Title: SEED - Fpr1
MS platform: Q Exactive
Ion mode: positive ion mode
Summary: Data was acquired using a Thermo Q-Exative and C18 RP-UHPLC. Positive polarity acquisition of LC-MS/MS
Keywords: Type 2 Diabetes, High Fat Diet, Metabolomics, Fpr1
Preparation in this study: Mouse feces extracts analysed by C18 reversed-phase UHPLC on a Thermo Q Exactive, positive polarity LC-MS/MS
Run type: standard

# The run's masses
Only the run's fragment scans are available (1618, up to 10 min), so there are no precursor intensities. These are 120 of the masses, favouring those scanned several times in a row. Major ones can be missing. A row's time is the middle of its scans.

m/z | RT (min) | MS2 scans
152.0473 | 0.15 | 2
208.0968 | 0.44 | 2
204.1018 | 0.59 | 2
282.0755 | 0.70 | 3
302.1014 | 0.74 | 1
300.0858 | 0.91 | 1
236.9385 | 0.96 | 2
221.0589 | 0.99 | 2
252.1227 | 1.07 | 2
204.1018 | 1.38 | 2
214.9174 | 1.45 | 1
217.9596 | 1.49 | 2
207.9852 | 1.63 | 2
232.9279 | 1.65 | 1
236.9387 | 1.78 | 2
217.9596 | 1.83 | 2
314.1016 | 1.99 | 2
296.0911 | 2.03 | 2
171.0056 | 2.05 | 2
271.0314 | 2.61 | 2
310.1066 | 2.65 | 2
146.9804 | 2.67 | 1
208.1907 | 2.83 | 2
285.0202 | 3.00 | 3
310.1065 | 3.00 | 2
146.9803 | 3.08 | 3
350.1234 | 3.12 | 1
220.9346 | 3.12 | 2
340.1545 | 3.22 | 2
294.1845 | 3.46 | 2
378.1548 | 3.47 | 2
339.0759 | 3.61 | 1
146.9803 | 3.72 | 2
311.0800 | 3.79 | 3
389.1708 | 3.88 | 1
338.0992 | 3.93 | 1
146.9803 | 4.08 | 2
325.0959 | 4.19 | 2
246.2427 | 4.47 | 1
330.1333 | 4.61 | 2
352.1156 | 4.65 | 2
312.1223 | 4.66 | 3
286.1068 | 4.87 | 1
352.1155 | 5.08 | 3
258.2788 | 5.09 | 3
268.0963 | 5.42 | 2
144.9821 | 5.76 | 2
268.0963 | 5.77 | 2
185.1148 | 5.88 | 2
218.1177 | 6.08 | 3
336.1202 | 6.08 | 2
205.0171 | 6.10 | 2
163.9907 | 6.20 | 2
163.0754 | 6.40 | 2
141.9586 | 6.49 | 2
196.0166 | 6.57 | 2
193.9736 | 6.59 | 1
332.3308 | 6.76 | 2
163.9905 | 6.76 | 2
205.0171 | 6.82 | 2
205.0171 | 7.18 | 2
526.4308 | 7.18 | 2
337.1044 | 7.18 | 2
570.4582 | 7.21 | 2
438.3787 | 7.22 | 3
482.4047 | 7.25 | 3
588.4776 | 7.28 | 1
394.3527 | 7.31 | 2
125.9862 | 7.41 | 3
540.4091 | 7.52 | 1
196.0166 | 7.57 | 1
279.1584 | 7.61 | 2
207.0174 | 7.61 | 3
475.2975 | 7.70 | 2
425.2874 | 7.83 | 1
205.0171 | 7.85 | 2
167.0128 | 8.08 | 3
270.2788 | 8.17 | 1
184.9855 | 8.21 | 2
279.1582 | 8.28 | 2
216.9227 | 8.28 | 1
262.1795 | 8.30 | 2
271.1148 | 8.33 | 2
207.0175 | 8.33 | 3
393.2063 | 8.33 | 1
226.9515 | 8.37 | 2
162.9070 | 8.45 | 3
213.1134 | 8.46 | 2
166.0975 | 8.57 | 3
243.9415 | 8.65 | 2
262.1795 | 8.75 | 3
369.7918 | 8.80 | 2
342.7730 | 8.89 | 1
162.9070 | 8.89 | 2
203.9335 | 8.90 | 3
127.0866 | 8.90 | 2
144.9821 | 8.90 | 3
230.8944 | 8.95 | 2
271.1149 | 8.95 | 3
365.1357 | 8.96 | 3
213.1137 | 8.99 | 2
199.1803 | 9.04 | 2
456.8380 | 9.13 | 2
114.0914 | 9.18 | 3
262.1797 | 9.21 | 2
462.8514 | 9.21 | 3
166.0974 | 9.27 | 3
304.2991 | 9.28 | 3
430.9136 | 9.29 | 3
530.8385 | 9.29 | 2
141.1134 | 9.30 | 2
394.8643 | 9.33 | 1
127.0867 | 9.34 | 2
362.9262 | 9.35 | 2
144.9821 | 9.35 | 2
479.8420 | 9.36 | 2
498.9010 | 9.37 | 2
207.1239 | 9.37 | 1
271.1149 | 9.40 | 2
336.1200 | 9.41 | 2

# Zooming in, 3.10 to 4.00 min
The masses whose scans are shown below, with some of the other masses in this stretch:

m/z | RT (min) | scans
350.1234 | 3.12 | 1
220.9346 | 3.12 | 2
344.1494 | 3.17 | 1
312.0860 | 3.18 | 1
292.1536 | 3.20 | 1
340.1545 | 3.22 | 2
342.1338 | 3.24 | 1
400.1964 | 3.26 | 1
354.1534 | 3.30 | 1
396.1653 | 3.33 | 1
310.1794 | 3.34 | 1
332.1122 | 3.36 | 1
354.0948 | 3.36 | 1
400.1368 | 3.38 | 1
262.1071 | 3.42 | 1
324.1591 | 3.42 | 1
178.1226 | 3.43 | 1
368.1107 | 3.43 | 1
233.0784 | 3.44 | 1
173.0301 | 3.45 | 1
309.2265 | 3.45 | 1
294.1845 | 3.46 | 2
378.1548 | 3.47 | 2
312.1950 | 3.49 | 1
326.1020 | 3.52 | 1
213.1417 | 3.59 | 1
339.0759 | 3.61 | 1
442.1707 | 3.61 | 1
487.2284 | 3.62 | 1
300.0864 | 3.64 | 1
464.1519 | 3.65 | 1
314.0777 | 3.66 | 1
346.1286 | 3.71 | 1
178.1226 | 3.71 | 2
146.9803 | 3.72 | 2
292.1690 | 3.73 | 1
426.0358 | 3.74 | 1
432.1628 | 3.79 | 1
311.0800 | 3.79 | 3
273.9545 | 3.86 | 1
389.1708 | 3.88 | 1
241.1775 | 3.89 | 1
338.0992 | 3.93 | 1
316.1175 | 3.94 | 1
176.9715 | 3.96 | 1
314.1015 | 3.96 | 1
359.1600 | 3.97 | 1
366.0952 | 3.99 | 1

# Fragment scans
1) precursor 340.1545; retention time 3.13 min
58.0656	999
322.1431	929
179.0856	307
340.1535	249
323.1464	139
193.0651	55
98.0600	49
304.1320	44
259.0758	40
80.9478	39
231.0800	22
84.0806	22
Composition C20H22NO4+; not identified further.
Peaks:
- 340.1535 = precursor
- 322.1431 = C20H20NO3+ (loss of H2O)
- 304.1320 = C20H18NO2+ (loss of 2 H2O)
- 193.0651 = C14H9O+ (loss of C6H13NO3)
- 179.0856 = C14H11+ (loss of C6H11NO4)
- 98.0600 = C5H8NO+
- 58.0656 = C3H8N+

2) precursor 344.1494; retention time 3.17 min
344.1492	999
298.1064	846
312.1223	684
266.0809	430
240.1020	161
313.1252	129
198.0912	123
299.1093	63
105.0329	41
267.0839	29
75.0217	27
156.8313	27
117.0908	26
Ion C19H22NO5+, likely [M+H]+ of C19H21NO5; structure open.
Peaks:
- 344.1492 = precursor
- 312.1223 = C18H18NO4+ (loss of CH4O)
- 298.1064 = C17H16NO4+ (loss of C2H6O)
- 266.0809 = C16H12NO3+
- 240.1020 = C15H14NO2+ (loss of C4H8O3)
- 198.0912 = C13H12NO+ (loss of C6H10O4)
- 105.0329 = C7H5O+

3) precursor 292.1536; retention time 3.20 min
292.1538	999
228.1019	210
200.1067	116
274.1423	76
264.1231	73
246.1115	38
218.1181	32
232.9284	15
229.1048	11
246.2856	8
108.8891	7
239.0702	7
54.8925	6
Ion C16H22NO4+, likely [M+H]+ of C16H21NO4; structure open.
Peaks:
- 292.1538 = precursor
- 274.1423 = C16H20NO3+ (loss of H2O)
- 264.1231 = C14H18NO4+ (loss of C2H4)
- 246.1115 = C14H16NO3+ (loss of C2H6O)
- 228.1019 = C14H14NO2+
- 218.1181 = C13H16NO2+ (loss of C3H6O2)
- 200.1067 = C13H14NO+ (loss of C3H8O3)

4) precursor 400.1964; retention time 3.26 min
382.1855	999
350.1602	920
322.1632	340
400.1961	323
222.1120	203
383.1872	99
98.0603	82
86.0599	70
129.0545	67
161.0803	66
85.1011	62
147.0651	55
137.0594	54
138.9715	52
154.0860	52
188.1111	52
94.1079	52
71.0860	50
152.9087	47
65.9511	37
Best formula C19H29NO8 as [M+H]+; not identified further.
Peaks:
- 400.1961 = precursor
- 382.1855 = C19H28NO7+ (loss of H2O)
- 350.1602 = C18H24NO6+
- 322.1632 = C17H24NO5+ (loss of C2H6O3)
- 222.1120 = C12H16NO3+ (loss of C7H14O5)
- 161.0803 = C7H13O4+
- 154.0860 = C8H12NO2+
- 147.0651 = C6H11O4+
- 137.0594 = C8H9O2+
- 129.0545 = C6H9O3+
- 98.0603 = C5H8NO+
- 86.0599 = C4H8NO+
- 85.1011 = C6H13+
- 71.0860 = C5H11+

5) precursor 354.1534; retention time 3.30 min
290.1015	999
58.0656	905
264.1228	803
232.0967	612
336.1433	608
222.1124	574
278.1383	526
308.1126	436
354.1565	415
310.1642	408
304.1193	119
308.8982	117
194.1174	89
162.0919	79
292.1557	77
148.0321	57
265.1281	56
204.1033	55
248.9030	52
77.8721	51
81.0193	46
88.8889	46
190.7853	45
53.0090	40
Ion C17H24NO7+, likely [M+H]+ of C17H23NO7; structure open.
Peaks:
- 354.1565 = precursor
- 336.1433 = C17H22NO6+ (loss of H2O)
- 310.1642 = C16H24NO5+ (loss of CO2)
- 308.1126 = C15H18NO6+ (loss of C2H6O)
- 304.1193 = C16H18NO5+
- 292.1557 = C16H22NO4+ (loss of CH2O3)
- 290.1015 = C15H16NO5+
- 278.1383 = C15H20NO4+ (loss of C2H4O3)
- 264.1228 = C14H18NO4+ (loss of C3H6O3)
- 232.0967 = C13H14NO3+ (loss of C4H10O4)
- 222.1124 = C12H16NO3+ (loss of C5H8O4)
- 204.1033 = C12H14NO2+ (loss of C5H10O5)
- 194.1174 = C11H16NO2+ (loss of C6H8O5)
- 162.0919 = C10H12NO+ (loss of C7H12O6)
- 58.0656 = C3H8N+

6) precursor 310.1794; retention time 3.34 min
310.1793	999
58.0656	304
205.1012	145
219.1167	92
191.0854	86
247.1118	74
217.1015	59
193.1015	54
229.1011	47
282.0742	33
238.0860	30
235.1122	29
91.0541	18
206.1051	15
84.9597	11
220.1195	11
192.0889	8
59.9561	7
Composition C20H24NO2+; not identified further.
Peaks:
- 310.1793 = precursor
- 247.1118 = C18H15O+
- 238.0860 = C15H12NO2+ (loss of C5H12)
- 235.1122 = C17H15O+ (loss of C3H9NO)
- 229.1011 = C18H13+
- 219.1167 = C17H15+ (loss of C3H9NO2)
- 217.1015 = C17H13+
- 205.1012 = C16H13+ (loss of C4H11NO2)
- 193.1015 = C15H13+ (loss of C5H11NO2)
- 191.0854 = C15H11+ (loss of C5H13NO2)
- 91.0541 = C7H7+
- 58.0656 = C3H8N+

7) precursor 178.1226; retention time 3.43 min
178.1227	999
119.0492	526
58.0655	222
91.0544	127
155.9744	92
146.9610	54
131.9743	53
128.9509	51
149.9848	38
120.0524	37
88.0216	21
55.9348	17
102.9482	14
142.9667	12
Composition C11H16NO+; not identified further.
Peaks:
- 178.1227 = precursor
- 119.0492 = C8H7O+ (loss of C3H9N)
- 91.0544 = C7H7+ (loss of C4H9NO)
- 58.0655 = C3H8N+ (loss of C8H8O)
Chance of each structure for C11H16NO [M]+:
- (2-formylphenyl)methyl-trimethylazanium, C[N+](C)(C)Cc1ccccc1C=O 0.28
- trimethyl(phenacyl)azanium, C[N+](C)(C)CC(=O)c1ccccc1 0.17
- (3-formylphenyl)methyl-trimethylazanium, C[N+](C)(C)Cc1cccc(C=O)c1 0.11
- (4-formylphenyl)methyl-trimethylazanium, C[N+](C)(C)Cc1ccc(C=O)cc1 0.07
- none of these 0.37

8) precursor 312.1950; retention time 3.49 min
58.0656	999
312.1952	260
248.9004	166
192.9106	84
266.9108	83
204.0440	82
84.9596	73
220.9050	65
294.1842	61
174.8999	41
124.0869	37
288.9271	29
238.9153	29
Best ion formula, uncertain: C20H26NO2+. This ion alone may not settle the call.
Peaks:
- 312.1952 = precursor
- 294.1842 = C20H24NO+ (loss of H2O)
- 58.0656 = C3H8N+

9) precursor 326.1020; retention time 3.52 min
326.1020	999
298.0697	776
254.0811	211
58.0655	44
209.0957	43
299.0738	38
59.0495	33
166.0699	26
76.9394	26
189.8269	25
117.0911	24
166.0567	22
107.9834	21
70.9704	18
Best ion formula, uncertain: C18H16NO5+.
Peaks:
- 326.1020 = precursor
- 298.0697 = C16H12NO5+ (loss of C2H4)
- 254.0811 = C15H12NO3+ (loss of C3H4O2)
- 209.0957 = C15H13O+ (loss of C3H3NO4)
- 59.0495 = C3H7O+
- 58.0655 = C3H8N+

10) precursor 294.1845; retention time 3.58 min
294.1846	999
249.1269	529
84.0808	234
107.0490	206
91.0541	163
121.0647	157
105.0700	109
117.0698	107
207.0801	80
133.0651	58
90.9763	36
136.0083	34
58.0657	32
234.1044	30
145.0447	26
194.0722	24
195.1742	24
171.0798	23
Ion C20H24NO+, likely [M+H]+ of C20H23NO; structure open.
Peaks:
- 294.1846 = precursor
- 249.1269 = C18H17O+ (loss of C2H7N)
- 207.0801 = C15H11O+ (loss of C5H13N)
- 171.0798 = C12H11O+ (loss of C8H13N)
- 133.0651 = C9H9O+ (loss of C11H15N)
- 121.0647 = C8H9O+ (loss of C12H15N)
- 117.0698 = C9H9+ (loss of C11H15NO)
- 107.0490 = C7H7O+ (loss of C13H17N)
- 105.0700 = C8H9+ (loss of C12H15NO)
- 91.0541 = C7H7+
- 84.0808 = C5H10N+
- 58.0657 = C3H8N+

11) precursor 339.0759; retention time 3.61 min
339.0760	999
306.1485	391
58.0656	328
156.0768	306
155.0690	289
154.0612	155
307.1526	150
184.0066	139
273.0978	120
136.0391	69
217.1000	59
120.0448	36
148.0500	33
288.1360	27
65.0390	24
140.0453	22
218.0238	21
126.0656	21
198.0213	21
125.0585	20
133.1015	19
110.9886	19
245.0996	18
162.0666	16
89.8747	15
Composition C13H15N4O5S+; not identified further.
Peaks:
- 339.0760 = precursor
- 273.0978 = C13H13N4O3+ (loss of H2O2S)
- 218.0238 = C6H8N3O4S+ (loss of C7H7NO)
- 198.0213 = C8H8NO3S+ (loss of C5H7N3O2)
- 184.0066 = C7H6NO3S+ (loss of C6H9N3O2)
- 162.0666 = C8H8N3O+ (loss of C5H7NO4S)
- 156.0768 = C6H10N3O2+ (loss of C7H5NO3S)
- 155.0690 = C6H9N3O2+•
- 154.0612 = C6H8N3O2+ (loss of C7H7NO3S)
- 148.0500 = C7H6N3O+ (loss of C6H9NO4S)
- 140.0453 = C5H6N3O2+ (loss of C8H9NO3S)
- 136.0391 = C7H6NO2+
- 133.1015 = C10H13+
- 126.0656 = C5H8N3O+
- 120.0448 = C7H6NO+
- 65.0390 = C5H5+
- 58.0656 = C3H8N+

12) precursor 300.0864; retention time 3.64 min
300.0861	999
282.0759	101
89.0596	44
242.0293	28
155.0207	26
Best ion formula, uncertain: C16H14NO5+.
Peaks:
- 300.0861 = precursor
- 282.0759 = C16H12NO4+ (loss of H2O)
- 155.0207 = C6H5NO4+•

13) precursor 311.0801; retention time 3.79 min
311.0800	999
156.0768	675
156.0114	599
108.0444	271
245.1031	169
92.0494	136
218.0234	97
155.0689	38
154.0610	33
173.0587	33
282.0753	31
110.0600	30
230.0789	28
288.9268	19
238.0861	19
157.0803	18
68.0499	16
Sulfadimethoxine, C12H14N4O4S, [M+H]+, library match (level 2). SMILES COc1cc(NS(=O)(=O)c2ccc(N)cc2)nc(OC)n1 The spectrum does not separate it from Sulfadoxine (COc1ncnc(NS(=O)(=O)c2ccc(N)cc2)c1OC).
Peaks:
- 311.0800 = precursor
- 245.1031 = C12H13N4O2+ (loss of H2O2S)
- 218.0234 = C6H8N3O4S+ (loss of C6H7N)
- 156.0768 = C6H10N3O2+ (loss of C6H5NO2S)
- 156.0114 = C6H6NO2S+ (loss of C6H9N3O2)
- 154.0610 = C6H8N3O2+ (loss of C6H7NO2S)
- 110.0600 = C6H8NO+
- 108.0444 = C6H6NO+
- 92.0494 = C6H6N+

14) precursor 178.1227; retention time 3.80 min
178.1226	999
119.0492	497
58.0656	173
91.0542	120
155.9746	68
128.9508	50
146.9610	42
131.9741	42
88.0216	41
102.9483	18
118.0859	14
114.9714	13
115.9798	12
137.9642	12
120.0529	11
Composition C11H16NO+; not identified further.
Peaks:
- 178.1226 = precursor
- 119.0492 = C8H7O+ (loss of C3H9N)
- 91.0542 = C7H7+ (loss of C4H9NO)
- 58.0656 = C3H8N+ (loss of C8H8O)
Chance of each structure for C11H16NO [M]+:
- (2-formylphenyl)methyl-trimethylazanium, C[N+](C)(C)Cc1ccccc1C=O 0.28
- trimethyl(phenacyl)azanium, C[N+](C)(C)CC(=O)c1ccccc1 0.17
- (3-formylphenyl)methyl-trimethylazanium, C[N+](C)(C)Cc1cccc(C=O)c1 0.11
- (4-formylphenyl)methyl-trimethylazanium, C[N+](C)(C)Cc1ccc(C=O)cc1 0.07
- none of these 0.37

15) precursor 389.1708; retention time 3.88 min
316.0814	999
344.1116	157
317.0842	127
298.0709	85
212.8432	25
Best ion formula, uncertain: C20H25N2O6+.
Peaks:
- 344.1116 = C18H18NO6+ (loss of C2H7N)
- 316.0814 = C16H14NO6+ (loss of C4H11N)

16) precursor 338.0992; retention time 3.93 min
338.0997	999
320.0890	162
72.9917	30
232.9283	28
Ion C17H17NNaO5+, likely [M+Na]+ of C17H17NO5; structure open. This ion alone may not settle the call.
Peaks:
- 338.0997 = precursor
- 320.0890 = C17H15NNaO4+ (loss of H2O)
- 72.9917 = C2HO3+

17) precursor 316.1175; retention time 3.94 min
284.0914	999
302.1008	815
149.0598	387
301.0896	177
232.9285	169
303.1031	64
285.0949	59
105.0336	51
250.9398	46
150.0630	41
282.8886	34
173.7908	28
Elutes with scan 16, and the two masses fit one molecule, C17H17NO5, as [M+Na]+ there and [M+H]+ here. That would make the ion C17H18NO5+.
Peaks:
- 302.1008 = C16H16NO5+ (loss of CH2)
- 284.0914 = C16H14NO4+ (loss of CH4O)
- 149.0598 = C9H9O2+ (loss of C8H9NO3)
- 105.0336 = C7H5O+

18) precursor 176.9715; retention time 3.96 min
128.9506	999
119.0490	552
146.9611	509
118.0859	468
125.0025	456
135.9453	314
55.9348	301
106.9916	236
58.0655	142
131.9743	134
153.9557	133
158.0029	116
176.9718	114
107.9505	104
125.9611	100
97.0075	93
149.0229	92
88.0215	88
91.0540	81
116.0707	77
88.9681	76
Likely iron adduct ion: FeC3H7NO4+.

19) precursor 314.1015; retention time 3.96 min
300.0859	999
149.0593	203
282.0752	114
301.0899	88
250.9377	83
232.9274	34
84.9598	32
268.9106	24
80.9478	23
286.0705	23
Ion C17H16NO5+, likely [M+H]+ of C17H15NO5; structure open.
Peaks:
- 300.0859 = C16H14NO5+ (loss of CH2)
- 282.0752 = C16H12NO4+ (loss of CH4O)
- 149.0593 = C9H9O2+ (loss of C8H7NO3)
Chance of each structure for C17H15NO5 [M+H]+:
- methyl 4-[(3-oxo-4H-1,4-benzoxazin-6-yl)oxymethyl]benzoate, COC(=O)c1ccc(COc2ccc3c(c2)NC(=O)CO3)cc1 0.22
- none of these 0.78

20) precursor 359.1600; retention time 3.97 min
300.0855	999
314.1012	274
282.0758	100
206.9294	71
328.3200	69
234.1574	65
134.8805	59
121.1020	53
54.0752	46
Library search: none. Candidate ion formulas, none certain: C19H23N2O5+ 0.34. Precursor loses C2H7N to 314.1012, C3H9N to 300.0855.

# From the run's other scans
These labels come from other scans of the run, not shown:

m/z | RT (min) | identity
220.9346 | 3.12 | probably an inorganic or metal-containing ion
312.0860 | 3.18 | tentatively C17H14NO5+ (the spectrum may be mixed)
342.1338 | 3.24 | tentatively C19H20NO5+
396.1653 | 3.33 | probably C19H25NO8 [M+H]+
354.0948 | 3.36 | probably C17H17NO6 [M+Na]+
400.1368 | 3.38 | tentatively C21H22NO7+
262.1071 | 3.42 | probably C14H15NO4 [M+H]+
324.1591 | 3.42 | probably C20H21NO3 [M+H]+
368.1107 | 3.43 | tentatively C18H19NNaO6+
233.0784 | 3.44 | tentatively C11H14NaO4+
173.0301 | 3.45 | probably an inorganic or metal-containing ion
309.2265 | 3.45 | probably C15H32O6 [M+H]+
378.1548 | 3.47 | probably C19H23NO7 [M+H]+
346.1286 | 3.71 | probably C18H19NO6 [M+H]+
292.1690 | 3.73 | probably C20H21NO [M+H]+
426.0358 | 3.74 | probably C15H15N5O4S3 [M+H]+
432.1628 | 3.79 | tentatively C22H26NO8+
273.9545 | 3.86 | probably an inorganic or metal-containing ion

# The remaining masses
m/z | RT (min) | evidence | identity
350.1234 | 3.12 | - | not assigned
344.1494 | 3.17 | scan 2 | probably C19H21NO5 [M+H]+
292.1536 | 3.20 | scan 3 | probably C16H21NO4 [M+H]+
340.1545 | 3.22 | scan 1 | C20H22NO4+
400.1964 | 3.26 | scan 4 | probably C19H29NO8 [M+H]+
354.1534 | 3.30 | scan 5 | probably C17H23NO7 [M+H]+
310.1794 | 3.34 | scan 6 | C20H24NO2+
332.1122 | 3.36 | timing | probably [M+H]+ of the molecule that gives 354.0948 (C17H17NO6)
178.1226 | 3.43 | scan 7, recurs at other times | C11H16NO+ (perhaps background, or a peak's tail)
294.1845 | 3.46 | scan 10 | probably C20H23NO [M+H]+
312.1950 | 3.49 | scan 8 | tentatively C20H26NO2+
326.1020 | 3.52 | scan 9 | tentatively C18H16NO5+
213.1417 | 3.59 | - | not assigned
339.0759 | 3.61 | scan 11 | C13H15N4O5S+
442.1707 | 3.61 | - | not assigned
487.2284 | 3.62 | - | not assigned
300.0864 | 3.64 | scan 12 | tentatively C16H14NO5+
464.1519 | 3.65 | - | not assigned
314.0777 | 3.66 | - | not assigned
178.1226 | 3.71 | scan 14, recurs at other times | C11H16NO+ (perhaps background, or a peak's tail)
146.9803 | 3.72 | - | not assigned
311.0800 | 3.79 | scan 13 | putatively Sulfadimethoxine or an isomer, C12H14N4O4S [M+H]+, often an added standard
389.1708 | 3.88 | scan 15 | tentatively C20H25N2O6+
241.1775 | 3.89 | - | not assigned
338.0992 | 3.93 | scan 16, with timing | probably [M+Na]+ of the molecule that gives 316.1175 (C17H17NO5)
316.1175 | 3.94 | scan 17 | probably C17H17NO5 [M+H]+
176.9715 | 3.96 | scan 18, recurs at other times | probably an iron adduct ion (perhaps background, or a peak's tail)
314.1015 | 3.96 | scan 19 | probably C17H15NO5 [M+H]+
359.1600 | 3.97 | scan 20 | not assigned
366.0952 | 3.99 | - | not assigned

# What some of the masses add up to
- At 3.36 min, 2 masses probably come from one molecule, C17H17NO6: 354.0948 [M+Na]+ and 332.1122 [M+H]+.
- At 3.94 min, 2 masses probably come from one molecule, C17H17NO5: 316.1175 [M+H]+ and 338.0992 [M+Na]+.